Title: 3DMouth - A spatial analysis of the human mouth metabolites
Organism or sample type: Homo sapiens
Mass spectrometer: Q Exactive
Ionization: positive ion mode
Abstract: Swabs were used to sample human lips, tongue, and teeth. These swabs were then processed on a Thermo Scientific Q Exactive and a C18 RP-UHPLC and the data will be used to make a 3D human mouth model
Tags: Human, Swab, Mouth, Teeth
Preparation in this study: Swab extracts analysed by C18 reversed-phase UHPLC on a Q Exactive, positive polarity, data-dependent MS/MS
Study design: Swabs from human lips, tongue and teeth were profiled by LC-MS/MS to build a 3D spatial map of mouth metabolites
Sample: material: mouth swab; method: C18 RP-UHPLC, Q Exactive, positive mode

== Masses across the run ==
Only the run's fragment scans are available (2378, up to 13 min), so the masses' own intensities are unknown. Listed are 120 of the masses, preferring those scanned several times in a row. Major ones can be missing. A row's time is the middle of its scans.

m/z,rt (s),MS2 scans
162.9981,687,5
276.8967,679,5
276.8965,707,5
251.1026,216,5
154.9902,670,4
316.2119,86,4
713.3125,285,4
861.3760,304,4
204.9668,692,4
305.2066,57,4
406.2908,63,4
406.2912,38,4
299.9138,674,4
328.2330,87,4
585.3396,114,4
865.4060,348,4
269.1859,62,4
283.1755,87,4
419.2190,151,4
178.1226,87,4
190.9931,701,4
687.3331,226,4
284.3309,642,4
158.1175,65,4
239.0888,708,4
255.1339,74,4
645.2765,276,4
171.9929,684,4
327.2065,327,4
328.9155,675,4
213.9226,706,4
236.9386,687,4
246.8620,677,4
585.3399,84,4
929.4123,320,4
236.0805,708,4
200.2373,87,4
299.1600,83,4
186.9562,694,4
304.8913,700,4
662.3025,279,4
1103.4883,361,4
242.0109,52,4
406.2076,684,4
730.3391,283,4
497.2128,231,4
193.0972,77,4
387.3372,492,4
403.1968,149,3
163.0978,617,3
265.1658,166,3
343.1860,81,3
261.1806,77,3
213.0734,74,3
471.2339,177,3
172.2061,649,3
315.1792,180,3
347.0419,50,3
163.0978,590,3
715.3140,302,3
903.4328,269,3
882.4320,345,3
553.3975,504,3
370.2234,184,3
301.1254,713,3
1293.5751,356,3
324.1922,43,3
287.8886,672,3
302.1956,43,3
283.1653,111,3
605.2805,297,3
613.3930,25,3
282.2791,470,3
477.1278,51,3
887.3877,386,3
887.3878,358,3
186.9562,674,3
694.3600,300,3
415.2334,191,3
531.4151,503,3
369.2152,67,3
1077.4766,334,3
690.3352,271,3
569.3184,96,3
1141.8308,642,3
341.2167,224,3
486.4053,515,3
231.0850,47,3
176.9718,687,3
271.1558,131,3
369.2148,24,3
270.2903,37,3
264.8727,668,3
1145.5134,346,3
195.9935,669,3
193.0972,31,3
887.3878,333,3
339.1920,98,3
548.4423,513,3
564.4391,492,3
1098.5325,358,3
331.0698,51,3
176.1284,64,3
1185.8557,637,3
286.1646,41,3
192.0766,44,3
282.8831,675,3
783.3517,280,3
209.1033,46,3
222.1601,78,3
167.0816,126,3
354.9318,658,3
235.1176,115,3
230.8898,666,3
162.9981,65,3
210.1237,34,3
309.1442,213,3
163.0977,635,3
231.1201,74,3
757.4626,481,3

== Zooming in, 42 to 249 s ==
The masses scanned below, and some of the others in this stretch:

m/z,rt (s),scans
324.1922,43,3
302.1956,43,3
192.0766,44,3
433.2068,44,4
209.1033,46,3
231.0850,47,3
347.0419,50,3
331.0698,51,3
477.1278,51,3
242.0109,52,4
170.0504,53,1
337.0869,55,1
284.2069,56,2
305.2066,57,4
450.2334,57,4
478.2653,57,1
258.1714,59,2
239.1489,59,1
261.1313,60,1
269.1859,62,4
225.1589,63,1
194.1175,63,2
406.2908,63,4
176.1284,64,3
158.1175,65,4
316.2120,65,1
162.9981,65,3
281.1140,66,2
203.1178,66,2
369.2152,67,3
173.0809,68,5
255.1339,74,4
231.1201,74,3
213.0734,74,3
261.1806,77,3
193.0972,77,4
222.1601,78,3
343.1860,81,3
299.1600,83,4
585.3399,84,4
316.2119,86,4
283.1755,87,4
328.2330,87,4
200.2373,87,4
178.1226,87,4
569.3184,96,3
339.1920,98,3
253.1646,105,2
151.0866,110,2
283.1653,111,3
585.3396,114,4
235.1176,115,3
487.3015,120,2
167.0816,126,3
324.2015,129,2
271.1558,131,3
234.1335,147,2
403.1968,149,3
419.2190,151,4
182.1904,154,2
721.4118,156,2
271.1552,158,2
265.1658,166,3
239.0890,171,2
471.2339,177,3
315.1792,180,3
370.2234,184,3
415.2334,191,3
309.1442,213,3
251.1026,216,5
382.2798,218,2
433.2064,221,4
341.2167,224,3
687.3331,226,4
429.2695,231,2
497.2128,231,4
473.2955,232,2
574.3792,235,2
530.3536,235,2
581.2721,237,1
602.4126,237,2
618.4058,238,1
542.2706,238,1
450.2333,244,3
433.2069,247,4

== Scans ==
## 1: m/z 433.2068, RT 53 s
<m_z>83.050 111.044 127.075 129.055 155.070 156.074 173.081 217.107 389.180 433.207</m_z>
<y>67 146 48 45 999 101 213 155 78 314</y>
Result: Tentatively 1,4,7,14,17,20-hexaoxacyclohexacosane-8,13,21,26-tetrone, O=C1CCCCC(=O)OCCOCCOC(=O)CCCCC(=O)OCCOCCO1 (C20H32O10, [M+H]+). Likely class: Carboxylic acids and derivatives.
Chance of each structure for C20H32O10 [M+H]+: 0.67 1,4,7,14,17,20-hexaoxacyclohexacosane-8,13,21,26-tetrone, O=C1CCCCC(=O)OCCOCCOC(=O)CCCCC(=O)OCCOCCO1 | 0.33 none of these
Assigned peaks: 433.207 C20H33O10+ (precursor) | 389.180 C18H29O9+ (loss of C2H4O) | 217.107 C10H17O5+ | 129.055 C6H9O3+ | 127.075 C7H11O2+ | 111.044 C6H7O2+ | 83.050 C5H7O+

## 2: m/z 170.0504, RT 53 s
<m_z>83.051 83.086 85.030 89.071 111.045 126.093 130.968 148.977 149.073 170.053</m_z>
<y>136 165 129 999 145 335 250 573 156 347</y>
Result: Best ion formula, uncertain: C6H10NaO4+. The selected precursor is its M+1 isotope peak.

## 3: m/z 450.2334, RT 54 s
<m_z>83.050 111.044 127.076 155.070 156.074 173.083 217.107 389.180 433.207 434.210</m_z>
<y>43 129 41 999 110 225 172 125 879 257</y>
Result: [M+NH4]+ of C20H32O10, probably 1,4,7,14,17,20-hexaoxacyclohexacosane-8,13,21,26-tetrone, O=C1CCCCC(=O)OCCOCCOC(=O)CCCCC(=O)OCCOCCO1. Likely class: Carboxylic acids and derivatives.
Chance of each structure for C20H32O10 [M+NH4]+: 0.73 1,4,7,14,17,20-hexaoxacyclohexacosane-8,13,21,26-tetrone, O=C1CCCCC(=O)OCCOCCOC(=O)CCCCC(=O)OCCOCCO1 | 0.27 none of these
Assigned peaks: 433.207 C20H33O10+ (loss of NH3) | 389.180 C18H29O9+ (loss of C2H7NO) | 217.107 C10H17O5+ | 127.076 C7H11O2+ | 111.044 C6H7O2+ | 83.050 C5H7O+

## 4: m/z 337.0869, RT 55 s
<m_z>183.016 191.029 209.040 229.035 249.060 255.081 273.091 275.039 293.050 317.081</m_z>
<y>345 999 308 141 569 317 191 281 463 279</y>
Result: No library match. No confident formula. Precursor loses HF to 317.081, C6H10O4 to 191.029.

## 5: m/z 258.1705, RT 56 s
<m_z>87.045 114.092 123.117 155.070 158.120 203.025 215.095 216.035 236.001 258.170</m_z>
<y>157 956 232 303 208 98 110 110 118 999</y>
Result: Best ion formula, uncertain: C13H24NO4+. A better scan would help confirm this.
Chance of each structure for C13H23NO4 [M+H]+: 0.11 4-oxo-4-(2,2,6,6-tetramethylpiperidin-4-yl)oxybutanoic acid, CC1(C)CC(OC(=O)CCC(=O)O)CC(C)(C)N1 | 0.89 none of these
Assigned peaks: 258.170 C13H24NO4+ (precursor) | 158.120 C8H16NO2+ (loss of C5H8O2) | 123.117 C9H15+ (loss of C4H9NO4) | 114.092 C6H12NO+ (loss of C7H12O3) | 87.045 C4H7O2+ (loss of C9H17NO2)

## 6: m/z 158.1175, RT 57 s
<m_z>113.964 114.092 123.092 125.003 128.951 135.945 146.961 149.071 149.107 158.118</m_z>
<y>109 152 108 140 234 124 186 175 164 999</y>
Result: Best ion formula, uncertain: C8H16NO2+. Another ion of the same compound would help confirm this. Much of the strong signal is not assigned to this ion.

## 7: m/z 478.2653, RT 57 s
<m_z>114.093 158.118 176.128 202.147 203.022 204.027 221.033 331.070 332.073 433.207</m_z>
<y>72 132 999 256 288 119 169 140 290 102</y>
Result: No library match. Ranked ion formulas (unconfirmed): C22H40NO10+, score 0.25. Precursor loses C2H7N to 433.207.

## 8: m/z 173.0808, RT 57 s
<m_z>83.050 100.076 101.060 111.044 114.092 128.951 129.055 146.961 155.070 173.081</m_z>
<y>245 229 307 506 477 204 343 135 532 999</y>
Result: Best ion formula, uncertain: C8H13O4+.
Assigned peaks: 129.055 C6H9O3+ (loss of C2H4O) | 111.044 C6H7O2+ (loss of C2H6O2) | 101.060 C5H9O2+ (loss of C3H4O2) | 83.050 C5H7O+ (loss of C3H6O3)

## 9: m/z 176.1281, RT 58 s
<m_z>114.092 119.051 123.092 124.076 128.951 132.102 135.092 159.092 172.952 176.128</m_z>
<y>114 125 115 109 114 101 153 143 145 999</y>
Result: Ion C8H18NO3+, likely [M+H]+ of C8H17NO3; structure open.

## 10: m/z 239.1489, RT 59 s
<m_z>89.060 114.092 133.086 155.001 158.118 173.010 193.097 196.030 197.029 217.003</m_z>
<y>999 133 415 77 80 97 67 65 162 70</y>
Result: Ion C10H23O6+, likely [M+H]+ of C10H22O6; structure open.
Chance of each structure for C10H22O6 [M+H]+: 0.43 pentaethylene glycol, OCCOCCOCCOCCOCCO | 0.57 none of these
Assigned peaks: 133.086 C6H13O3+ (loss of C4H10O3) | 89.060 C4H9O2+ (loss of C6H14O4)

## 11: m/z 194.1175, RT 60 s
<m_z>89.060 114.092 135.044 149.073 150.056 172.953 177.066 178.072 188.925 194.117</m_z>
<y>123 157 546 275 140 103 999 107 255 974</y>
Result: Composition C11H16NO2+; not identified further.

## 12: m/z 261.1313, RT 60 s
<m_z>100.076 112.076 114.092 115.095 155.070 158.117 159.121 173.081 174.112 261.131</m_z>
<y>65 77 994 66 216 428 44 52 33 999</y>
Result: Composition C10H22NaO6+; not identified further. Another ion of the same compound would help confirm this.

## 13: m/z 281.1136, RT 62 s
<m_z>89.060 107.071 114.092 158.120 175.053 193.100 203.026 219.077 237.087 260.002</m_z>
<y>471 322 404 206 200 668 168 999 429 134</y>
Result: Best ion formula, uncertain: C13H17N2O5+. A better scan would help confirm this.
Chance of each structure for C13H18N2O6 [M+H-H2O]+: 0.16 Cc1ccc(NC(=O)OCCO)cc1NC(=O)OCCO | 0.84 none of these
Assigned peaks: 237.087 C11H13N2O4+ (loss of C2H4O) | 219.077 C11H11N2O3+ (loss of C2H6O2) | 193.100 C10H13N2O2+ (loss of C3H4O3) | 114.092 C6H12NO+ (loss of C7H5NO4) | 107.071 C4H11O3+ (loss of C9H6N2O2) | 89.060 C4H9O2+ (loss of C9H8N2O3)

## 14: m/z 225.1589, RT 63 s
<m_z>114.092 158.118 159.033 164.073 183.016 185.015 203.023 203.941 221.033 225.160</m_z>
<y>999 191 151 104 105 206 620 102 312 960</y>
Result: Best ion formula, uncertain: C12H21N2O2+.

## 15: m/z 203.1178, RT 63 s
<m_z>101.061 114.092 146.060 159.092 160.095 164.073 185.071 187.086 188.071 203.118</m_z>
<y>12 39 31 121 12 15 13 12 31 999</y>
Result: Best ion formula, uncertain: C12H15N2O+.
Assigned peaks: 203.118 C12H15N2O+ (precursor) | 187.086 C11H11N2O+ (loss of CH4) | 159.092 C10H11N2+ (loss of C2H4O) | 146.060 C9H8NO+ (loss of C3H7N) | 114.092 C6H12NO+ (loss of C6H3N)

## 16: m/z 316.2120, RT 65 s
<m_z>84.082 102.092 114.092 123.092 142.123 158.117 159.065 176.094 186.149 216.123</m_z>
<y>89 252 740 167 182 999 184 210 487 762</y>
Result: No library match. Ranked ion formulas (unconfirmed): C16H30NO5+, score 0.68. Top candidate: [M+H]+ of C16H29NO5. If C16H30NO5+: assigned product ions: 216.123 C10H18NO4+, 186.149 C10H20NO2+, 176.094 C7H14NO4+, 159.065 C7H11O4+, 158.117 C8H16NO2+, 142.123 C8H16NO+, 114.092 C6H12NO+, 102.092 C5H12NO+, 84.082 C5H10N+.

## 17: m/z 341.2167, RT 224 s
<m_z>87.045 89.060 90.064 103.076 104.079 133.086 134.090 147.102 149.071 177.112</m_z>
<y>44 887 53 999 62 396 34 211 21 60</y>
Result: Tentatively COCCOCCOCCOCCOCCOCCOCCO or a related isomer (C15H32O8, [M+H]+). Likely class: Organooxygen compounds.
Chance of each structure for C15H32O8 [M+H]+: 0.50 COCCOCCOCCOCCOCCOCCOCCO | 0.50 none of these
Assigned peaks: 177.112 C8H17O4+ (loss of C7H16O4) | 147.102 C7H15O3+ (loss of C8H18O5) | 133.086 C6H13O3+ | 103.076 C5H11O2+ | 89.060 C4H9O2+ | 87.045 C4H7O2+

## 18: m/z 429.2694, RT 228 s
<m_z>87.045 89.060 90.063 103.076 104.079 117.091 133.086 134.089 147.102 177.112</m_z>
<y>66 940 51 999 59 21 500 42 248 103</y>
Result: [M+H]+ of C19H40O10, probably nonaethylene glycol monomethyl ether, COCCOCCOCCOCCOCCOCCOCCOCCOCCO. Likely class: Organooxygen compounds.
Chance of each structure for C19H40O10 [M+H]+: 0.76 nonaethylene glycol monomethyl ether, COCCOCCOCCOCCOCCOCCOCCOCCOCCO | 0.24 none of these
Assigned peaks: 177.112 C8H17O4+ | 147.102 C7H15O3+ (*CCOCCOCCOC) | 133.086 C6H13O3+ | 103.076 C5H11O2+ (*CCOCCOC) | 89.060 C4H9O2+ | 87.045 C4H7O2+

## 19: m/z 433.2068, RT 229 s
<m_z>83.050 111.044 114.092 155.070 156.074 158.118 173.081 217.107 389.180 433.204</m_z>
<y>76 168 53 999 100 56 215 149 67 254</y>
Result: Tentatively 1,4,7,14,17,20-hexaoxacyclohexacosane-8,13,21,26-tetrone, O=C1CCCCC(=O)OCCOCCOC(=O)CCCCC(=O)OCCOCCO1 (C20H32O10, [M+H]+). Likely class: Carboxylic acids and derivatives.
Chance of each structure for C20H32O10 [M+H]+: 0.66 1,4,7,14,17,20-hexaoxacyclohexacosane-8,13,21,26-tetrone, O=C1CCCCC(=O)OCCOCCOC(=O)CCCCC(=O)OCCOCCO1 | 0.34 none of these
Assigned peaks: 433.204 C20H33O10+ (precursor) | 389.180 C18H29O9+ (loss of C2H4O) | 217.107 C10H17O5+ | 111.044 C6H7O2+ | 83.050 C5H7O+

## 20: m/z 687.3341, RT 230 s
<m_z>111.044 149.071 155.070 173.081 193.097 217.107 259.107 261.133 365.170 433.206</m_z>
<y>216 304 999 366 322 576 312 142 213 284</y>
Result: Best ion formula, uncertain: C32H51N2O14+.
Assigned peaks: 261.133 C12H21O6+ | 259.107 C14H15N2O3+ | 217.107 C10H17O5+ | 193.097 C10H13N2O2+ | 149.071 C8H9N2O+ | 111.044 C6H7O2+

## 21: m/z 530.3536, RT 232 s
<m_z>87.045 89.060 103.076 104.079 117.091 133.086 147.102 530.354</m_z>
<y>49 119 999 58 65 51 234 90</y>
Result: Tentatively C=CCOCCOCCOCCOCCOCCOCCOCCOCCOCCOCCOC (C24H48O11, [M+NH4]+). Likely class: Organooxygen compounds.
Chance of each structure for C24H48O11 [M+NH4]+: 0.55 C=CCOCCOCCOCCOCCOCCOCCOCCOCCOCCOCCOC | 0.03 C=COCCCOCCOCCOCCOCCOCCOCCOCCOCCOCCOC | 0.42 none of these
Assigned peaks: 530.354 C24H52NO11+ (precursor) | 147.102 C7H15O3+ | 133.086 C6H13O3+ | 117.091 C6H13O2+ | 103.076 C5H11O2+ | 89.060 C4H9O2+ | 87.045 C4H7O2+

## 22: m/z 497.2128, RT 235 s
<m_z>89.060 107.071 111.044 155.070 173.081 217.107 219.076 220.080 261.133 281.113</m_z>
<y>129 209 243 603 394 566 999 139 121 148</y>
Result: Probably not a sample metabolite as such: magnesium adduct ion, MgC17H37N4O9S+.

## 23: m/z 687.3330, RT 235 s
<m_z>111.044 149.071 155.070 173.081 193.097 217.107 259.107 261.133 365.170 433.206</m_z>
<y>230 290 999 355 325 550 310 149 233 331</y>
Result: Best ion formula, uncertain: C32H51N2O14+.
Assigned peaks: 261.133 C12H21O6+ | 259.107 C14H15N2O3+ | 217.107 C10H17O5+ | 193.097 C10H13N2O2+ | 149.071 C8H9N2O+ | 111.044 C6H7O2+

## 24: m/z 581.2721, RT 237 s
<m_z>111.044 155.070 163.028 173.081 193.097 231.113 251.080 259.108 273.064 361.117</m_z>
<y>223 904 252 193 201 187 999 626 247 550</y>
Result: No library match. Ranked ion formulas (unconfirmed): C28H41N2O11+, score 0.17.

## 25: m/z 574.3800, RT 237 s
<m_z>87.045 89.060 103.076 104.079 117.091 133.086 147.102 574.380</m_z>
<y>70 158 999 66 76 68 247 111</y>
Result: Tentatively C=CCOCCOCCOCCOCCOCCOCCOCCOCCOCCOCCOCCOC (C26H52O12, [M+NH4]+). Likely class: Organooxygen compounds.
Chance of each structure for C26H52O12 [M+NH4]+: 0.50 C=CCOCCOCCOCCOCCOCCOCCOCCOCCOCCOCCOCCOC | 0.06 COCCOCCOCCOCCOCCOCCOCCOCCOCCOCCOC1CCCCO1 | 0.05 COCCOCCOCCOCCOCCOCCOCCOCCOCCOCCC(=O)OC(C)(C)C | 0.39 none of these
Assigned peaks: 574.380 C26H56NO12+ (precursor) | 147.102 C7H15O3+ | 133.086 C6H13O3+ | 117.091 C6H13O2+ | 103.076 C5H11O2+ | 89.060 C4H9O2+ | 87.045 C4H7O2+

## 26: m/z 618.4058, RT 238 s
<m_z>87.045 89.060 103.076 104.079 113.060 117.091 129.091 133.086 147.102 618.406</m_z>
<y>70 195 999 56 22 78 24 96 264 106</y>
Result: Tentatively C=CCOCCOCCOCCOCCOCCOCCOCCOCCOCCOCCOCCOCCOC (C28H56O13, [M+NH4]+). Likely class: Organooxygen compounds.
Chance of each structure for C28H56O13 [M+NH4]+: 0.57 C=CCOCCOCCOCCOCCOCCOCCOCCOCCOCCOCCOCCOCCOC | 0.05 COCCOCCOCCOCCOCCOCCOCCOCCOCCOCCOCCOC1CCCCO1 | 0.03 C=COCCCOCCOCCOCCOCCOCCOCCOCCOCCOCCOCCOCCOC | 0.35 none of these
Assigned peaks: 618.406 C28H60NO13+ (precursor) | 147.102 C7H15O3+ | 133.086 C6H13O3+ | 117.091 C6H13O2+ | 103.076 C5H11O2+ | 89.060 C4H9O2+ | 87.045 C4H7O2+

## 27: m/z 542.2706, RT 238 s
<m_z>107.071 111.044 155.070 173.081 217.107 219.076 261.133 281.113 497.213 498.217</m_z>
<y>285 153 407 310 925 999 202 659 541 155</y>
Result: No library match. No confident formula. Precursor loses C2H7N to 497.213.

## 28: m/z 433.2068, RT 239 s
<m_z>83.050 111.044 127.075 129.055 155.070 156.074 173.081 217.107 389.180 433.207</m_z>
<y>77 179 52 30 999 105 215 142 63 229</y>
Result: Tentatively 1,4,7,14,17,20-hexaoxacyclohexacosane-8,13,21,26-tetrone, O=C1CCCCC(=O)OCCOCCOC(=O)CCCCC(=O)OCCOCCO1 (C20H32O10, [M+H]+). Likely class: Carboxylic acids and derivatives.
Chance of each structure for C20H32O10 [M+H]+: 0.67 1,4,7,14,17,20-hexaoxacyclohexacosane-8,13,21,26-tetrone, O=C1CCCCC(=O)OCCOCCOC(=O)CCCCC(=O)OCCOCCO1 | 0.33 none of these
Assigned peaks: 433.207 C20H33O10+ (precursor) | 389.180 C18H29O9+ (loss of C2H4O) | 217.107 C10H17O5+ | 127.075 C7H11O2+ | 111.044 C6H7O2+ | 83.050 C5H7O+

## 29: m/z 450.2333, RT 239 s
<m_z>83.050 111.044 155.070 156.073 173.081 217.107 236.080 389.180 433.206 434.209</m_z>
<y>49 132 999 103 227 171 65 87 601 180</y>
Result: [M+NH4]+ of C20H32O10, probably 1,4,7,14,17,20-hexaoxacyclohexacosane-8,13,21,26-tetrone, O=C1CCCCC(=O)OCCOCCOC(=O)CCCCC(=O)OCCOCCO1. Likely class: Carboxylic acids and derivatives.
Chance of each structure for C20H32O10 [M+NH4]+: 0.74 1,4,7,14,17,20-hexaoxacyclohexacosane-8,13,21,26-tetrone, O=C1CCCCC(=O)OCCOCCOC(=O)CCCCC(=O)OCCOCCO1 | 0.26 none of these
Assigned peaks: 433.206 C20H33O10+ (loss of NH3) | 389.180 C18H29O9+ (loss of C2H7NO) | 236.080 C8H14NO7+ | 217.107 C10H17O5+ | 111.044 C6H7O2+ | 83.050 C5H7O+

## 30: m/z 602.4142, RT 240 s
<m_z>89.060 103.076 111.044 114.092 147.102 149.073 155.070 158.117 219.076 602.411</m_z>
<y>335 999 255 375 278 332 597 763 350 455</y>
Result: Best ion formula, uncertain: C28H60NO12+.
Assigned peaks: 602.411 C28H60NO12+ (precursor) | 158.117 C8H16NO2+ | 147.102 C7H15O3+ | 111.044 C6H7O2+ | 103.076 C5H11O2+ | 89.060 C4H9O2+

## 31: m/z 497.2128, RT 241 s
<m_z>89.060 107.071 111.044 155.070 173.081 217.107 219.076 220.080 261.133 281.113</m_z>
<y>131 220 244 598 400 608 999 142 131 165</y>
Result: Probably not a sample metabolite as such: magnesium adduct ion, MgC17H37N4O9S+.

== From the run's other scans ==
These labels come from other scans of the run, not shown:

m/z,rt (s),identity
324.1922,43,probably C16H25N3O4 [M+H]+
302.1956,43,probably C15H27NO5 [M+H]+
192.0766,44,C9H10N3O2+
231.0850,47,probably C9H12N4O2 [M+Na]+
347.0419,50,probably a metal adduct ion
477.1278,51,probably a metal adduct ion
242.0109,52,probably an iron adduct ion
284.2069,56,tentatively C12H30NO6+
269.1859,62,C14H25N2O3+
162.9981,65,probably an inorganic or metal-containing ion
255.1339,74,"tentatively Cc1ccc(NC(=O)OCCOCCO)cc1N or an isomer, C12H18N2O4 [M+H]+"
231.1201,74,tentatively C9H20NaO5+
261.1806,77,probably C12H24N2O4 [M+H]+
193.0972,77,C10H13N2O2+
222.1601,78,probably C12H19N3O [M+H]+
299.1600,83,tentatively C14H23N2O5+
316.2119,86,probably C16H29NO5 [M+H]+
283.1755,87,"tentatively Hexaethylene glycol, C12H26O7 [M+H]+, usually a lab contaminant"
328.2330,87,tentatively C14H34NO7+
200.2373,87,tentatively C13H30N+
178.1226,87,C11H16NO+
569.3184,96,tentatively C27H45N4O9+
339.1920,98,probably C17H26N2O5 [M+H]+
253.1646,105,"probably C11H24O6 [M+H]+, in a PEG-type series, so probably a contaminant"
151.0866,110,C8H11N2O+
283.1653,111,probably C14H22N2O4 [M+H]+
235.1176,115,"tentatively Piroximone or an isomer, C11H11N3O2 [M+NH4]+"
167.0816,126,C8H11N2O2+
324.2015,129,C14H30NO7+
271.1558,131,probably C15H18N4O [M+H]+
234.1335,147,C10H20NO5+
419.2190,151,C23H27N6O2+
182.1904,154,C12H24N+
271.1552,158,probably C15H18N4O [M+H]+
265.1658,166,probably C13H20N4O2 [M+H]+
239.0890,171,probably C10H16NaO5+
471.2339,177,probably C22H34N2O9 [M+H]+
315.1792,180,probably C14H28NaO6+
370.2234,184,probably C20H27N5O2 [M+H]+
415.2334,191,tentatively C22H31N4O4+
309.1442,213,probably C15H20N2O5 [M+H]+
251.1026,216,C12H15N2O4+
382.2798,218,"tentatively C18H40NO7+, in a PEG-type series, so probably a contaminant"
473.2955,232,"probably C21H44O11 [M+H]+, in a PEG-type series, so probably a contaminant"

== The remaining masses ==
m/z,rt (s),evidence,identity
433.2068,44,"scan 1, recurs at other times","tentatively 1,4,7,14,17,20-hexaoxacyclohexacosane-8,13,21,26-tetrone, C20H32O10 [M+H]+, usually a lab contaminant (perhaps background, or a peak's tail)"
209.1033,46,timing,probably [M+H]+ of the molecule that gives 231.0850 (C9H12N4O2)
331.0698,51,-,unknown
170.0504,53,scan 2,perhaps an isotope peak of C6H10NaO4+
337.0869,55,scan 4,unknown
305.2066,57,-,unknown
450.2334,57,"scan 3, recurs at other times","likely 1,4,7,14,17,20-hexaoxacyclohexacosane-8,13,21,26-tetrone, C20H32O10 [M+NH4]+, usually a lab contaminant (perhaps background, or a peak's tail)"
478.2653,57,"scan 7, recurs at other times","unknown (perhaps background, or a peak's tail)"
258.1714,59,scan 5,tentatively C13H24NO4+
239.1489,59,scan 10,probably C10H22O6 [M+H]+
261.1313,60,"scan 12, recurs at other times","probably C10H22NaO6+ (perhaps background, or a peak's tail)"
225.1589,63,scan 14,tentatively C12H21N2O2+
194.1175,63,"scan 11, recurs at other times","probably C11H16NO2+ (perhaps background, or a peak's tail)"
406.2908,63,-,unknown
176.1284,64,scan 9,probably C8H17NO3 [M+H]+
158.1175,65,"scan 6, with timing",probably [M+H-H2O]+ of the molecule that gives 176.1284 (C8H17NO3)
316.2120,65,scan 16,unknown
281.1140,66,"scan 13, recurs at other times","tentatively C13H17N2O5+ (perhaps background, or a peak's tail)"
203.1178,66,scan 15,tentatively C12H15N2O+
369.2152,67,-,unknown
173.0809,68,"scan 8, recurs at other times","tentatively C8H13O4+ (perhaps background, or a peak's tail)"
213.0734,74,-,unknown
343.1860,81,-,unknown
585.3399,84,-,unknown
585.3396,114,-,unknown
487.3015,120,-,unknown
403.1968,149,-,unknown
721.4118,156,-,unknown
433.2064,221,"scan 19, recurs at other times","tentatively 1,4,7,14,17,20-hexaoxacyclohexacosane-8,13,21,26-tetrone, C20H32O10 [M+H]+, usually a lab contaminant (perhaps background, or a peak's tail)"
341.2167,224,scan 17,"tentatively COCCOCCOCCOCCOCCOCCOCCO or an isomer, C15H32O8 [M+H]+, usually a lab contaminant"
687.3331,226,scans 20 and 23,tentatively C32H51N2O14+
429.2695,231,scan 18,"likely nonaethylene glycol monomethyl ether, C19H40O10 [M+H]+, usually a lab contaminant"
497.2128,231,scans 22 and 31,probably a magnesium adduct ion
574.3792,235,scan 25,"tentatively C=CCOCCOCCOCCOCCOCCOCCOCCOCCOCCOCCOCCOC, C26H52O12 [M+NH4]+, usually a lab contaminant"
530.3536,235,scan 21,"tentatively C=CCOCCOCCOCCOCCOCCOCCOCCOCCOCCOCCOC, C24H48O11 [M+NH4]+, usually a lab contaminant"
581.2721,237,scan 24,unknown
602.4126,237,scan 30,"tentatively C28H60NO12+, in a PEG-type series, so probably a contaminant"
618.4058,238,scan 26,"tentatively C=CCOCCOCCOCCOCCOCCOCCOCCOCCOCCOCCOCCOCCOC, C28H56O13 [M+NH4]+, usually a lab contaminant"
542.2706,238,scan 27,unknown
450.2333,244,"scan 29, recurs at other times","likely 1,4,7,14,17,20-hexaoxacyclohexacosane-8,13,21,26-tetrone, C20H32O10 [M+NH4]+, usually a lab contaminant (perhaps background, or a peak's tail)"
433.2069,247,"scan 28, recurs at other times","tentatively 1,4,7,14,17,20-hexaoxacyclohexacosane-8,13,21,26-tetrone, C20H32O10 [M+H]+, usually a lab contaminant (perhaps background, or a peak's tail)"

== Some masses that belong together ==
- At 47 s, 2 masses probably come from one molecule, C9H12N4O2: 231.0850 [M+Na]+ and 209.1033 [M+H]+.
- At 64 s, 2 masses probably come from one molecule, C8H17NO3: 176.1284 [M+H]+ and 158.1175 [M+H-H2O]+.